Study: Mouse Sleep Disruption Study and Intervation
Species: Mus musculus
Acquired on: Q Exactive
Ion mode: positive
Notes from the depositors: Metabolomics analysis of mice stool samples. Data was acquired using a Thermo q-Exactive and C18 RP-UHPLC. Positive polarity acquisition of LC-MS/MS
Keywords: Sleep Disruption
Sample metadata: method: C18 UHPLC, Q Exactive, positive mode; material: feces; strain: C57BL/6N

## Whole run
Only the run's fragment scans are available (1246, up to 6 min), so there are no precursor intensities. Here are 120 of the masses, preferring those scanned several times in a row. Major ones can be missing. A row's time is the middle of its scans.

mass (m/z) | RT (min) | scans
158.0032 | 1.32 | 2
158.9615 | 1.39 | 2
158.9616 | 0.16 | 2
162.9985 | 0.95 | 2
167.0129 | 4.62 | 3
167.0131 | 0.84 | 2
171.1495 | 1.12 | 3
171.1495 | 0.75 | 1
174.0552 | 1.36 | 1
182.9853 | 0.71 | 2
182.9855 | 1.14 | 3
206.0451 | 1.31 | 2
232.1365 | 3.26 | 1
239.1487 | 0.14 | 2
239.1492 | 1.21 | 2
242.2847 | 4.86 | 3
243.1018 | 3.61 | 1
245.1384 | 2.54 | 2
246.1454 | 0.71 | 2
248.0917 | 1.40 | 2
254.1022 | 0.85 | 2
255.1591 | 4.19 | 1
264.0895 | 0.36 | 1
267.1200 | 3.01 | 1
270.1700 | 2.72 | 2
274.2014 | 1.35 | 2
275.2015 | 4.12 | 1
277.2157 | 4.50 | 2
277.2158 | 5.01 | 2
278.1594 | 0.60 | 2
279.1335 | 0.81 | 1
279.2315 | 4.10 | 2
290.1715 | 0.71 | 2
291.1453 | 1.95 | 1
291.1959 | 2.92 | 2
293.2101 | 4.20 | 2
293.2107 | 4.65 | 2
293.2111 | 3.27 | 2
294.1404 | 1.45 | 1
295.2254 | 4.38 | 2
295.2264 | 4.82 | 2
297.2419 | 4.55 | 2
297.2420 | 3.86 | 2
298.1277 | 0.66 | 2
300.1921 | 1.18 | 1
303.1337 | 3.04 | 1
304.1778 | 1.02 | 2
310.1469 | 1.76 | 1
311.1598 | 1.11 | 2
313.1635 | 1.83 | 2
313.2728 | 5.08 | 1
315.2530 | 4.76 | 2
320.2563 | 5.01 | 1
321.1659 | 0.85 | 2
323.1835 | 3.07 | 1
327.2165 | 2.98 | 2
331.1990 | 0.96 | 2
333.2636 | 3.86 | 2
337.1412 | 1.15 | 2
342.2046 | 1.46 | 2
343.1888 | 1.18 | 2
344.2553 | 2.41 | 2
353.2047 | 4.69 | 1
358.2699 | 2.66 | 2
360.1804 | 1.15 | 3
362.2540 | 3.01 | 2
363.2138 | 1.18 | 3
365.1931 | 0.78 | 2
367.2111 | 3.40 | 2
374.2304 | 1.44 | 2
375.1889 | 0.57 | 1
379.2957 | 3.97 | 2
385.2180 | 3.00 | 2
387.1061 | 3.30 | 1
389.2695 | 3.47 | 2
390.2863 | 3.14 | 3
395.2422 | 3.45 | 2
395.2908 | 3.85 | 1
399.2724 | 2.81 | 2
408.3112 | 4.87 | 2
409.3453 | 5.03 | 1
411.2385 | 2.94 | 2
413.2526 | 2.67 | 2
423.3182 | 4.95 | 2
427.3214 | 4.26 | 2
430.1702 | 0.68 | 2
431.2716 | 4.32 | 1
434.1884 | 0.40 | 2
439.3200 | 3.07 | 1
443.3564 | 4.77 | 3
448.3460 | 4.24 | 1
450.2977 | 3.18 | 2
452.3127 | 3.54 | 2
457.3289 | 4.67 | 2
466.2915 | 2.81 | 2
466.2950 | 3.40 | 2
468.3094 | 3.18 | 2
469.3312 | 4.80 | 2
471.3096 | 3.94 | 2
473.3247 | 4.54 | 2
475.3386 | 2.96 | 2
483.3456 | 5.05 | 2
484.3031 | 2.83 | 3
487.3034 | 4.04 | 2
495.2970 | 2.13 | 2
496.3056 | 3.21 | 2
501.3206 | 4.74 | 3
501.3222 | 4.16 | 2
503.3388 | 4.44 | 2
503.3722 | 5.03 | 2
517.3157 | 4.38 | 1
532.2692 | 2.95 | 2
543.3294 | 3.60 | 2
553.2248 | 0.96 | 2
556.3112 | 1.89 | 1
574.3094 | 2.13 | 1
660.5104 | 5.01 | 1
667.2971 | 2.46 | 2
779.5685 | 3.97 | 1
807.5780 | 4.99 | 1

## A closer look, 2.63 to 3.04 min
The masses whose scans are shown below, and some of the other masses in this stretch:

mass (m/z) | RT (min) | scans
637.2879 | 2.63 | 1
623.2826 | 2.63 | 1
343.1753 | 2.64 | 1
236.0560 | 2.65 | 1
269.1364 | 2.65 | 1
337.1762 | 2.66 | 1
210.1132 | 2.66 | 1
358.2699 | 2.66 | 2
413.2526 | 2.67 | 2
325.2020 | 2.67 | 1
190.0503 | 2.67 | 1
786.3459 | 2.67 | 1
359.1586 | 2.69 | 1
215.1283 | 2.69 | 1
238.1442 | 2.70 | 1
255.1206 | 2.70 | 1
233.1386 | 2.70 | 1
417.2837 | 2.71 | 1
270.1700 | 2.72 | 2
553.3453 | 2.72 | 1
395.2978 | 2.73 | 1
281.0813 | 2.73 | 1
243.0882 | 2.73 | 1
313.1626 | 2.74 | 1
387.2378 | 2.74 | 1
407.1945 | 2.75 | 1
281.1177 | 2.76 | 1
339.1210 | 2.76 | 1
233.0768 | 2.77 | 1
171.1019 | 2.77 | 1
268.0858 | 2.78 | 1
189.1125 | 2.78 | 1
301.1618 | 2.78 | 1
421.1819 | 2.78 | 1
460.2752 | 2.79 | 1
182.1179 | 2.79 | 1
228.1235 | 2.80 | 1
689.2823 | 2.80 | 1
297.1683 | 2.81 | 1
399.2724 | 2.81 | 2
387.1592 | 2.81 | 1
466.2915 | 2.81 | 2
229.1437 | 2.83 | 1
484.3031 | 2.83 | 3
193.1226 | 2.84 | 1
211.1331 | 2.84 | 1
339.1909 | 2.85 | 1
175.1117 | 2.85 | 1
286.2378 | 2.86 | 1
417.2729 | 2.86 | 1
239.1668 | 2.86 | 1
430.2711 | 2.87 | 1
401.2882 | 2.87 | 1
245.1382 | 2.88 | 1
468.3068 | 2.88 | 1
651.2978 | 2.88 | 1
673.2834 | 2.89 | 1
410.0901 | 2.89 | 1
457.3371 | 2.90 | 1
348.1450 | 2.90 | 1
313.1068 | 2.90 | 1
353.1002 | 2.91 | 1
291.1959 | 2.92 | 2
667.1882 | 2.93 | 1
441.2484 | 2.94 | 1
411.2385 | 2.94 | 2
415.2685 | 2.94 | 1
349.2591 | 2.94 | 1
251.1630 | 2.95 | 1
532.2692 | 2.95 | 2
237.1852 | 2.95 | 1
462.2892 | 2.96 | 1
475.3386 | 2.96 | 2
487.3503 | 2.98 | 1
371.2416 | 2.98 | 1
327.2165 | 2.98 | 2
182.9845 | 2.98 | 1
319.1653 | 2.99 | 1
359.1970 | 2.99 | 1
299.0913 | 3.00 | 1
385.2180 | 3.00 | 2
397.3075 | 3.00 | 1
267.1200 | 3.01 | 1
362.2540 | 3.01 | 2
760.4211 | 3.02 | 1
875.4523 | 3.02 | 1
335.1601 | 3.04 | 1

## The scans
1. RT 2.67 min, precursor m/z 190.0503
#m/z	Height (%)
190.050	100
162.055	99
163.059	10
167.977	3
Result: Mass differences fit CO to 162.055. [M+H]+ of C10H7NO3, probably Kynurenic acid, O=C(O)c1cc(=O)c2ccccc2[nH]1. Class: Quinolines and derivatives.
Candidates for C10H7NO3 [M+H]+, with the chance of each: Kynurenic acid, O=C(O)c1cc(=O)c2ccccc2[nH]1 (0.71); 8-hydroxy-2-quinolinecarboxylic acid, O=C(O)c1ccc2cccc(O)c2n1 (0.05); not listed (0.24)

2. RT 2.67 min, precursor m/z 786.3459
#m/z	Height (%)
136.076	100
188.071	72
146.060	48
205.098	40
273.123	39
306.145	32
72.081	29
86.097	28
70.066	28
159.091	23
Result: By mass alone: 159.091 C10H11N2+, 86.097 C5H12N+, 72.081 C4H10N+, 70.066 C4H8N+.

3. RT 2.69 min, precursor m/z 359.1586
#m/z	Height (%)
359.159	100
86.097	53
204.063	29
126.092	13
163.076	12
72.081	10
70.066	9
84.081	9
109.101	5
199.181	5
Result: C17H24N2NaO5+; most likely C17H24N2O5 as [M+Na]+. No structure assigned. This scan alone may not settle the call.

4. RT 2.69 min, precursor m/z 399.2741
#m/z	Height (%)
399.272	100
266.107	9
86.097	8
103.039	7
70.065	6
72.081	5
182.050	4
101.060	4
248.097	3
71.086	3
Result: By mass alone: 103.039 C4H7O3+, 86.097 C5H12N+, 72.081 C4H10N+, 71.086 C5H11+, 70.065 C4H8N+.

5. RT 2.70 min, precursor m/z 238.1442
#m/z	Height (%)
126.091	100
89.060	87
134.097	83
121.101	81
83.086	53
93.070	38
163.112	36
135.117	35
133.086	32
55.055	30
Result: Mass differences fit C2H5NO2 to 163.112. Best ion formula, uncertain: C13H20NO3+.

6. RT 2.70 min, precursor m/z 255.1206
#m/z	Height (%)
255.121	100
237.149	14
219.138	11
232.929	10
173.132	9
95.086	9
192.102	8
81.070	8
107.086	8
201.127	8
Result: By mass alone: 95.086 C7H11+, 81.070 C6H9+.

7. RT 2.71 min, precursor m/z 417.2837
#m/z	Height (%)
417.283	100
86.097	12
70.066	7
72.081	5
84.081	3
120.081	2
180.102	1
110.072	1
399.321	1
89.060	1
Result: By mass alone: 120.081 C8H10N+, 86.097 C5H12N+, 84.081 C5H10N+, 72.081 C4H10N+, 70.066 C4H8N+.

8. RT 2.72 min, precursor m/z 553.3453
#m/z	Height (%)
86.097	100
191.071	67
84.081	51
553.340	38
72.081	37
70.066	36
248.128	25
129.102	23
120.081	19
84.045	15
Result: By mass alone: 120.081 C8H10N+, 86.097 C5H12N+, 84.081 C5H10N+, 72.081 C4H10N+, 70.066 C4H8N+.

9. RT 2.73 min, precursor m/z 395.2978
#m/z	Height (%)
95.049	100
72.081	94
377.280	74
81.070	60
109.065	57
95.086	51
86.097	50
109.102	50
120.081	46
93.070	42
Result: By mass alone: 109.102 C8H13+, 95.086 C7H11+, 86.097 C5H12N+, 81.070 C6H9+, 72.081 C4H10N+.

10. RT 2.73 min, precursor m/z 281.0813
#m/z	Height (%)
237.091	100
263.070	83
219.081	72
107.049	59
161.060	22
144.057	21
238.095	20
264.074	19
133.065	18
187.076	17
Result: Ion formula C17H13O4+; adduct and structure open.

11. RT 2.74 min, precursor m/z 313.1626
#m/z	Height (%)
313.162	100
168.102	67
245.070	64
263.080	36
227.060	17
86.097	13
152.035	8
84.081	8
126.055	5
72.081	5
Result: By mass alone: 86.097 C5H12N+, 84.081 C5H10N+, 72.081 C4H10N+.

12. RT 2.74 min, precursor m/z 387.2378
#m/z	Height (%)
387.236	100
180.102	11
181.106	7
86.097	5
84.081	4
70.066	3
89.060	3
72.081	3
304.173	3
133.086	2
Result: By mass alone: 89.060 C4H9O2+, 86.097 C5H12N+, 84.081 C5H10N+, 72.081 C4H10N+, 70.066 C4H8N+.

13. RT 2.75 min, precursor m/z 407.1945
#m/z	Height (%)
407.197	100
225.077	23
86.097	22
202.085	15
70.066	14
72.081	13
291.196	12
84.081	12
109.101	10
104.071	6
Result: Best ion formula, uncertain: C22H28N2NaO4+. This ion alone may not settle the call.

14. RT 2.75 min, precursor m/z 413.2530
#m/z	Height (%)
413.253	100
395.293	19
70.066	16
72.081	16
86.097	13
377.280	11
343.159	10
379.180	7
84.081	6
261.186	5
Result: By mass alone: 86.097 C5H12N+, 84.081 C5H10N+, 72.081 C4H10N+, 70.066 C4H8N+.

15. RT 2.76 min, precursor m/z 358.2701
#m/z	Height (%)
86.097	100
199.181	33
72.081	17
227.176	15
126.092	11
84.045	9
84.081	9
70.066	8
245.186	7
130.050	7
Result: C18H36N3O4+; most likely C18H35N3O4 as [M+H]+. No structure assigned.
Candidates for C18H35N3O4 [M+H]+, with the chance of each: Leu-leu-leu, CC(C)CC(N)C(=O)NC(CC(C)C)C(=O)NC(CC(C)C)C(=O)O (0.15); Ile-Ile-Ile, CCC(C)C(N)C(=O)NC(C(=O)NC(C(=O)O)C(C)CC)C(C)CC (0.04); not listed (0.81)

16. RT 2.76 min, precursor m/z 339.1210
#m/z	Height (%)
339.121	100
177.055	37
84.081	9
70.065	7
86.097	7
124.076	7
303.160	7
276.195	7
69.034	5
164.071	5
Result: By mass alone: 124.076 C7H10NO+, 86.097 C5H12N+, 84.081 C5H10N+, 70.065 C4H8N+, 69.034 C4H5O+.

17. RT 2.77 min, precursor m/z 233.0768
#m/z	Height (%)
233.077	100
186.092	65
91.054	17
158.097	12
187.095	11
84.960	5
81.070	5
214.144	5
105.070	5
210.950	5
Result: By mass alone: 105.070 C8H9+, 91.054 C7H7+, 81.070 C6H9+.

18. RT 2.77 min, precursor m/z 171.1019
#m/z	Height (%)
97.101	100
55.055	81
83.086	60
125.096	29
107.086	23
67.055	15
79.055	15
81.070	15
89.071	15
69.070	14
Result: Ion formula C9H15O3+; adduct and structure open.

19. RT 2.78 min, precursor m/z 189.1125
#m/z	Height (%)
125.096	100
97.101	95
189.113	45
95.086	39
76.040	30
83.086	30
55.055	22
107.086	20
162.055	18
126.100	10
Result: C9H17O4+; most likely C9H16O4 as [M+H]+. No structure assigned.
Candidates for C9H16O4 [M+H]+, with the chance of each: Azelaic acid, O=C(O)CCCCCCCC(=O)O (0.25); 3-ethylheptanedioic acid, CCC(CCCC(=O)O)CC(=O)O (0.03); 3,4-dimethylheptanedioic acid, CC(CCC(=O)O)C(C)CC(=O)O (0.03); not listed (0.69)

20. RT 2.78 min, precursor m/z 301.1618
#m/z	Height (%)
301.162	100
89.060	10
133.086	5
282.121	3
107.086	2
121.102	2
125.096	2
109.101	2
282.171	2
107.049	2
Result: By mass alone: 109.101 C8H13+, 107.086 C8H11+, 89.060 C4H9O2+.

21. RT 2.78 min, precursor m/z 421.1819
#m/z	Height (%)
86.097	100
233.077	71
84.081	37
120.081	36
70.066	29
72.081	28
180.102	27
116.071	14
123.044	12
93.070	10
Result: By mass alone: 120.081 C8H10N+, 86.097 C5H12N+, 84.081 C5H10N+, 72.081 C4H10N+, 70.066 C4H8N+.

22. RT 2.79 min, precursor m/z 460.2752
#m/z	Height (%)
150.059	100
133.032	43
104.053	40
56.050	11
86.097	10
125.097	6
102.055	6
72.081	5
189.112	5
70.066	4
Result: Best ion formula, uncertain: C23H42NO6S+.

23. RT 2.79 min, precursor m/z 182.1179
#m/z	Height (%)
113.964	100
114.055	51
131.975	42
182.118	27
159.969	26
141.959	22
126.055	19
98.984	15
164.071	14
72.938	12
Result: Mass differences fit C4H8 to 126.055, C5H8 to 114.055. Best ion formula, uncertain: C10H16NO2+. This scan alone may not settle the call. Some main peaks are unassigned, so the spectrum may be mixed.

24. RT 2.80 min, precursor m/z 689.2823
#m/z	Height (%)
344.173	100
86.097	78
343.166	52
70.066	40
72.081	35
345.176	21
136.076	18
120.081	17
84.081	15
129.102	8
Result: By mass alone: 120.081 C8H10N+, 86.097 C5H12N+, 84.081 C5H10N+, 72.081 C4H10N+, 70.066 C4H8N+.

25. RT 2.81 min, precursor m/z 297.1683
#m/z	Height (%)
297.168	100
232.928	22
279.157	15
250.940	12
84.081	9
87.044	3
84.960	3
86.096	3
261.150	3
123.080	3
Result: Mass differences fit H2O to 279.157. By mass alone: 87.044 C4H7O2+, 86.096 C5H12N+, 84.081 C5H10N+.

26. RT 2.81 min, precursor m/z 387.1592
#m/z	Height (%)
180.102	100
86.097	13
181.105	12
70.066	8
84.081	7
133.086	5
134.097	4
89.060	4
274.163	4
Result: By mass alone: 86.097 C5H12N+, 84.081 C5H10N+, 70.066 C4H8N+. Candidate ion formulas, none certain: C17H27N2O6S+, score 0.11.

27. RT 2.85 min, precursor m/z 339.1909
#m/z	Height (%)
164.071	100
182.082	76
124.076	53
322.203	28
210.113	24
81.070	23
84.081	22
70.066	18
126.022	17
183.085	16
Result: By mass alone: 84.081 C5H10N+, 81.070 C6H9+, 70.066 C4H8N+. Candidate ion formulas, none certain: C17H27N2O5+, score 0.17.

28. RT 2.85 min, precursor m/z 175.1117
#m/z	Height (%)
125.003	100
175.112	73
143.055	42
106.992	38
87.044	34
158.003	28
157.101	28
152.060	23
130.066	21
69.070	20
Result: Mass differences fit H2O to 157.101. Best ion formula, uncertain: C12H15O+. May be an in-source fragment. Some main peaks are unassigned, so the spectrum may be mixed.

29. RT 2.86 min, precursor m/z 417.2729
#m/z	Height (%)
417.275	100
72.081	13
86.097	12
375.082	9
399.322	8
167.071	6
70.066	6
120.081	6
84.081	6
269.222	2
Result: Best ion formula, uncertain: C22H38N2NaO4+. This ion alone may not settle the call.

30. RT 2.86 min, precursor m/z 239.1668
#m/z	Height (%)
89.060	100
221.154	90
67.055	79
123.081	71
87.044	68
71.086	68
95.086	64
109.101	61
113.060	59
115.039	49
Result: No confident match or formula.

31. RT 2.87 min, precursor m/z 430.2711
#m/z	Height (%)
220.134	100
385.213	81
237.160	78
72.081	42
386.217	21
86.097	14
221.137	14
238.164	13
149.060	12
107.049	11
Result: Mass differences fit C2H7N to 385.213. By mass alone: 86.097 C5H12N+, 72.081 C4H10N+. Candidate ion formulas, none certain: C22H41NO5P+, score 0.14; C24H36N3O4+, score 0.14.

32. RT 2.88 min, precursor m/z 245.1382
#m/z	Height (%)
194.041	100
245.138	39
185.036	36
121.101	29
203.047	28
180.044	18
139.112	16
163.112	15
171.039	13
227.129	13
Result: Mass differences fit H2O to 227.129. Best ion formula, uncertain: C12H21O5+. This scan alone may not settle the call. Some main peaks are unassigned, so the spectrum may be mixed.

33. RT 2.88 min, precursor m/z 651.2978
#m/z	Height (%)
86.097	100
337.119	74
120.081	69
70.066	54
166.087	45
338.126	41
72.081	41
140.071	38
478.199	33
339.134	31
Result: Best ion formula, uncertain: C34H43N4O9+. This ion alone may not settle the call.

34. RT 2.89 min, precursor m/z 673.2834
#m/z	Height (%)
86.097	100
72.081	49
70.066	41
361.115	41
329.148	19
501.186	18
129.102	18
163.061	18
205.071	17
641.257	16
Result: Mass differences fit CH4O to 641.257. C34H42N4NaO9+; most likely C34H42N4O9 as [M+Na]+. No structure assigned.

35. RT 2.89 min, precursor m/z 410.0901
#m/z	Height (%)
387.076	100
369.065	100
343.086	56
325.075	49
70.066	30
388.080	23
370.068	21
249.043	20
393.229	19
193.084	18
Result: By mass alone: 70.066 C4H8N+.

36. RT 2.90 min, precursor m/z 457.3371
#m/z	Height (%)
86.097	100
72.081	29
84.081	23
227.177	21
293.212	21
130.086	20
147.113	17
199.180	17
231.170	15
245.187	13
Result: C23H45N4O5+; most likely C23H44N4O5 as [M+H]+. No structure assigned. This scan alone may not settle the call.

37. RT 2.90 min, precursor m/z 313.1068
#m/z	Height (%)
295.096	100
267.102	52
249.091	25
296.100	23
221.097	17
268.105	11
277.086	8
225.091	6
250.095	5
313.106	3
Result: Mass differences fit H2O to 295.096, CH2O2 to 267.102, CH2O2 + H2O to 249.091. C18H17O5+; most likely C18H16O5 as [M+H]+. No structure assigned.

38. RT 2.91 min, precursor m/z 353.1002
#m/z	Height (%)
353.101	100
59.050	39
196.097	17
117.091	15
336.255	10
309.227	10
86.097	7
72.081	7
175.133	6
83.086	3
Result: By mass alone: 86.097 C5H12N+, 83.086 C6H11+, 72.081 C4H10N+, 59.050 C3H7O+.

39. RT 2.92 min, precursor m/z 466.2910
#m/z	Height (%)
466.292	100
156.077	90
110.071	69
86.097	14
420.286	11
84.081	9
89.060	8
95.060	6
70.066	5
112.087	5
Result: Mass differences fit CH2O2 to 420.286. Best ion formula, uncertain: C24H40N3O6+.

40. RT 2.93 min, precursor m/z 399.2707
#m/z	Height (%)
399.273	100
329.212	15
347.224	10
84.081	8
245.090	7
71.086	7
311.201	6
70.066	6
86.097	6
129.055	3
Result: By mass alone: 86.097 C5H12N+, 84.081 C5H10N+, 71.086 C5H11+, 70.066 C4H8N+.

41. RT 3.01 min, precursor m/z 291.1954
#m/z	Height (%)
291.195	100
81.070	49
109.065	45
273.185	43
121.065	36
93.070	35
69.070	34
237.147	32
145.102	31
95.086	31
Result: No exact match. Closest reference: FA 18:3;O2 ([M+H-H2O]+ 293.2111), shifted by -2.0157 (-H2). That gives C18H27O3+. The link is tentative.

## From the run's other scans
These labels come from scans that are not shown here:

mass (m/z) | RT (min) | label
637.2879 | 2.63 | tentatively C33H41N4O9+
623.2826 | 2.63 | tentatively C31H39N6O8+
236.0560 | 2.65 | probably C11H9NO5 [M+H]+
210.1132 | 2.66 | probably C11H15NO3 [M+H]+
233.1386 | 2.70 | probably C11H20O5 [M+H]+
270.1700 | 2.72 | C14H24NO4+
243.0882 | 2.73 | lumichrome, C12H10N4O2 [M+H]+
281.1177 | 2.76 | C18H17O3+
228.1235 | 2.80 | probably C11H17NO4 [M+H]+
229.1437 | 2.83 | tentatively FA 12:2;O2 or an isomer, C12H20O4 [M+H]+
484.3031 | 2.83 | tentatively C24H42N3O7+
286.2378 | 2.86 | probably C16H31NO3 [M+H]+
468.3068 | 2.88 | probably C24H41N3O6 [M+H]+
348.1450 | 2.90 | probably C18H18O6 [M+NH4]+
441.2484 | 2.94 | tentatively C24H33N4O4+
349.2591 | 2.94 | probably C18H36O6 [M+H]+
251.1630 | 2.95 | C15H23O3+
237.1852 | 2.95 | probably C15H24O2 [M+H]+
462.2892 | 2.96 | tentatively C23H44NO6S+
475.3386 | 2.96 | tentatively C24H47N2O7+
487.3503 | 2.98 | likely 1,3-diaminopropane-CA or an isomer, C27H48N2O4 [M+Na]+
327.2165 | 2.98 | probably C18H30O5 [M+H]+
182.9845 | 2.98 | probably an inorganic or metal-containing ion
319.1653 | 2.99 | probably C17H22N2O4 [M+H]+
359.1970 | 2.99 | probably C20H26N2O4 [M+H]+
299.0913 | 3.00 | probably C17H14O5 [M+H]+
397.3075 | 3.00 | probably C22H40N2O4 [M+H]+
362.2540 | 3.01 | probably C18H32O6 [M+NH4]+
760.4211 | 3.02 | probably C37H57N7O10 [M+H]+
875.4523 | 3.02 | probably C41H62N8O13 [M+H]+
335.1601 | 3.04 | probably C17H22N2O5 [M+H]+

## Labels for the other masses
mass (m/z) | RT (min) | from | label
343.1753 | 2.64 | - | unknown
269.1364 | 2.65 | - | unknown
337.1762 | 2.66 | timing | probably [M+H]+ of the molecule that gives 359.1586 (C17H24N2O5)
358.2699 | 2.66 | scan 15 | probably C18H35N3O4 [M+H]+
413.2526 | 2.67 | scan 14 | unknown
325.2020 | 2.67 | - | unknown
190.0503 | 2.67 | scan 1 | likely Kynurenic acid, C10H7NO3 [M+H]+
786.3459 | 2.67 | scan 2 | unknown
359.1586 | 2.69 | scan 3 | probably C17H24N2O5 [M+Na]+
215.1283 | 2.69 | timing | probably [M+H-H2O]+ of the molecule that gives 233.1386 (C11H20O5)
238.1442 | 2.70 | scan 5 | tentatively C13H20NO3+
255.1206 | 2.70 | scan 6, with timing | probably [M+Na]+ of the molecule that gives 233.1386 (C11H20O5)
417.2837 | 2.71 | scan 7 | unknown
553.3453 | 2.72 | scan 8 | unknown
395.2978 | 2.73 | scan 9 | unknown
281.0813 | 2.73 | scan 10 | C17H13O4+
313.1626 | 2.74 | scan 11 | unknown
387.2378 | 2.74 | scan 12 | unknown
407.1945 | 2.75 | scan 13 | tentatively C22H28N2NaO4+
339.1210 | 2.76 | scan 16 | unknown
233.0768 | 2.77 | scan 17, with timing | probably [M+2Na-H]+ of the molecule that gives 189.1125 (C9H16O4)
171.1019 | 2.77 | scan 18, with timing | probably [M+H-H2O]+ of the molecule that gives 189.1125 (C9H16O4)
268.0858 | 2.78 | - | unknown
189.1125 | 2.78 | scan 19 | probably C9H16O4 [M+H]+
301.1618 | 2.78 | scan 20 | unknown
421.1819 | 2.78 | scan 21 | unknown
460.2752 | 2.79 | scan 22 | tentatively C23H42NO6S+
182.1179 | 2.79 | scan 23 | tentatively C10H16NO2+ (the spectrum may be mixed)
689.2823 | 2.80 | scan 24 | unknown
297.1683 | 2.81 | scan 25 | unknown
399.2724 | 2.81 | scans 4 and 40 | unknown
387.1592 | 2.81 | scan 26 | unknown
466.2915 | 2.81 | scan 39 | tentatively C24H40N3O6+
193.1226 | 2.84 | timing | probably [M+H-2H2O]+ of the molecule that gives 229.1437 (tentatively FA 12:2;O2 or an isomer)
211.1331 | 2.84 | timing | probably [M+H-H2O]+ of the molecule that gives 229.1437 (tentatively FA 12:2;O2 or an isomer)
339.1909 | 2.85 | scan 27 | unknown
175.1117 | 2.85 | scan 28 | tentatively C12H15O+ (the spectrum may be mixed)
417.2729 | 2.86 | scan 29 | tentatively C22H38N2NaO4+
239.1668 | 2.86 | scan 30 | unknown
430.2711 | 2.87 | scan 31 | unknown
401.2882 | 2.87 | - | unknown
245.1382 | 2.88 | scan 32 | tentatively C12H21O5+ (the spectrum may be mixed)
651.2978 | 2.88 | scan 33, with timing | probably [M+H]+ of the molecule that gives 673.2834 (C34H42N4O9)
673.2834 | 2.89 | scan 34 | probably C34H42N4O9 [M+Na]+
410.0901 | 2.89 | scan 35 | unknown
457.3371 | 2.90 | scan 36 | probably C23H44N4O5 [M+H]+
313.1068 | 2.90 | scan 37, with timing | probably [M+H-H2O]+ of the molecule that gives 348.1450 (C18H18O6)
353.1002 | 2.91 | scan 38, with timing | probably [M+Na]+ of the molecule that gives 348.1450 (C18H18O6)
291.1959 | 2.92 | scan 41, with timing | probably [M+H-2H2O]+ of the molecule that gives 327.2165 (C18H30O5)
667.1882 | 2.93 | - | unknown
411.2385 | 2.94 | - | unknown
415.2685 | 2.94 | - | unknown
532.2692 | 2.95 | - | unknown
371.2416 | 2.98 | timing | probably [M+Na]+ of the molecule that gives 349.2591 (C18H36O6)
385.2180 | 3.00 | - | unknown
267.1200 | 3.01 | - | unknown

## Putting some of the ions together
- At 2.69 min, 2 masses probably come from one molecule, C17H24N2O5: 359.1586 [M+Na]+ and 337.1762 [M+H]+.
- At 2.70 min, 3 masses probably come from one molecule, C11H20O5: 233.1386 [M+H]+, 255.1206 [M+Na]+ and 215.1283 [M+H-H2O]+.
- At 2.78 min, 3 masses probably come from one molecule, C9H16O4: 189.1125 [M+H]+, 171.1019 [M+H-H2O]+ and 233.0768 [M+2Na-H]+.
- At 2.83 min, 3 masses probably come from one molecule, tentatively FA 12:2;O2 or an isomer (C12H20O4): 229.1437 [M+H]+, 211.1331 [M+H-H2O]+ and 193.1226 [M+H-2H2O]+.
- At 2.89 min, 2 masses probably come from one molecule, C34H42N4O9: 673.2834 [M+Na]+ and 651.2978 [M+H]+.
- At 2.90 min, 3 masses probably come from one molecule, C18H18O6: 348.1450 [M+NH4]+, 353.1002 [M+Na]+ and 313.1068 [M+H-H2O]+.
- At 2.94 min, 2 masses probably come from one molecule, C18H36O6: 349.2591 [M+H]+ and 371.2416 [M+Na]+.
- At 2.98 min, 2 masses probably come from one molecule, C18H30O5: 327.2165 [M+H]+ and 291.1959 [M+H-2H2O]+.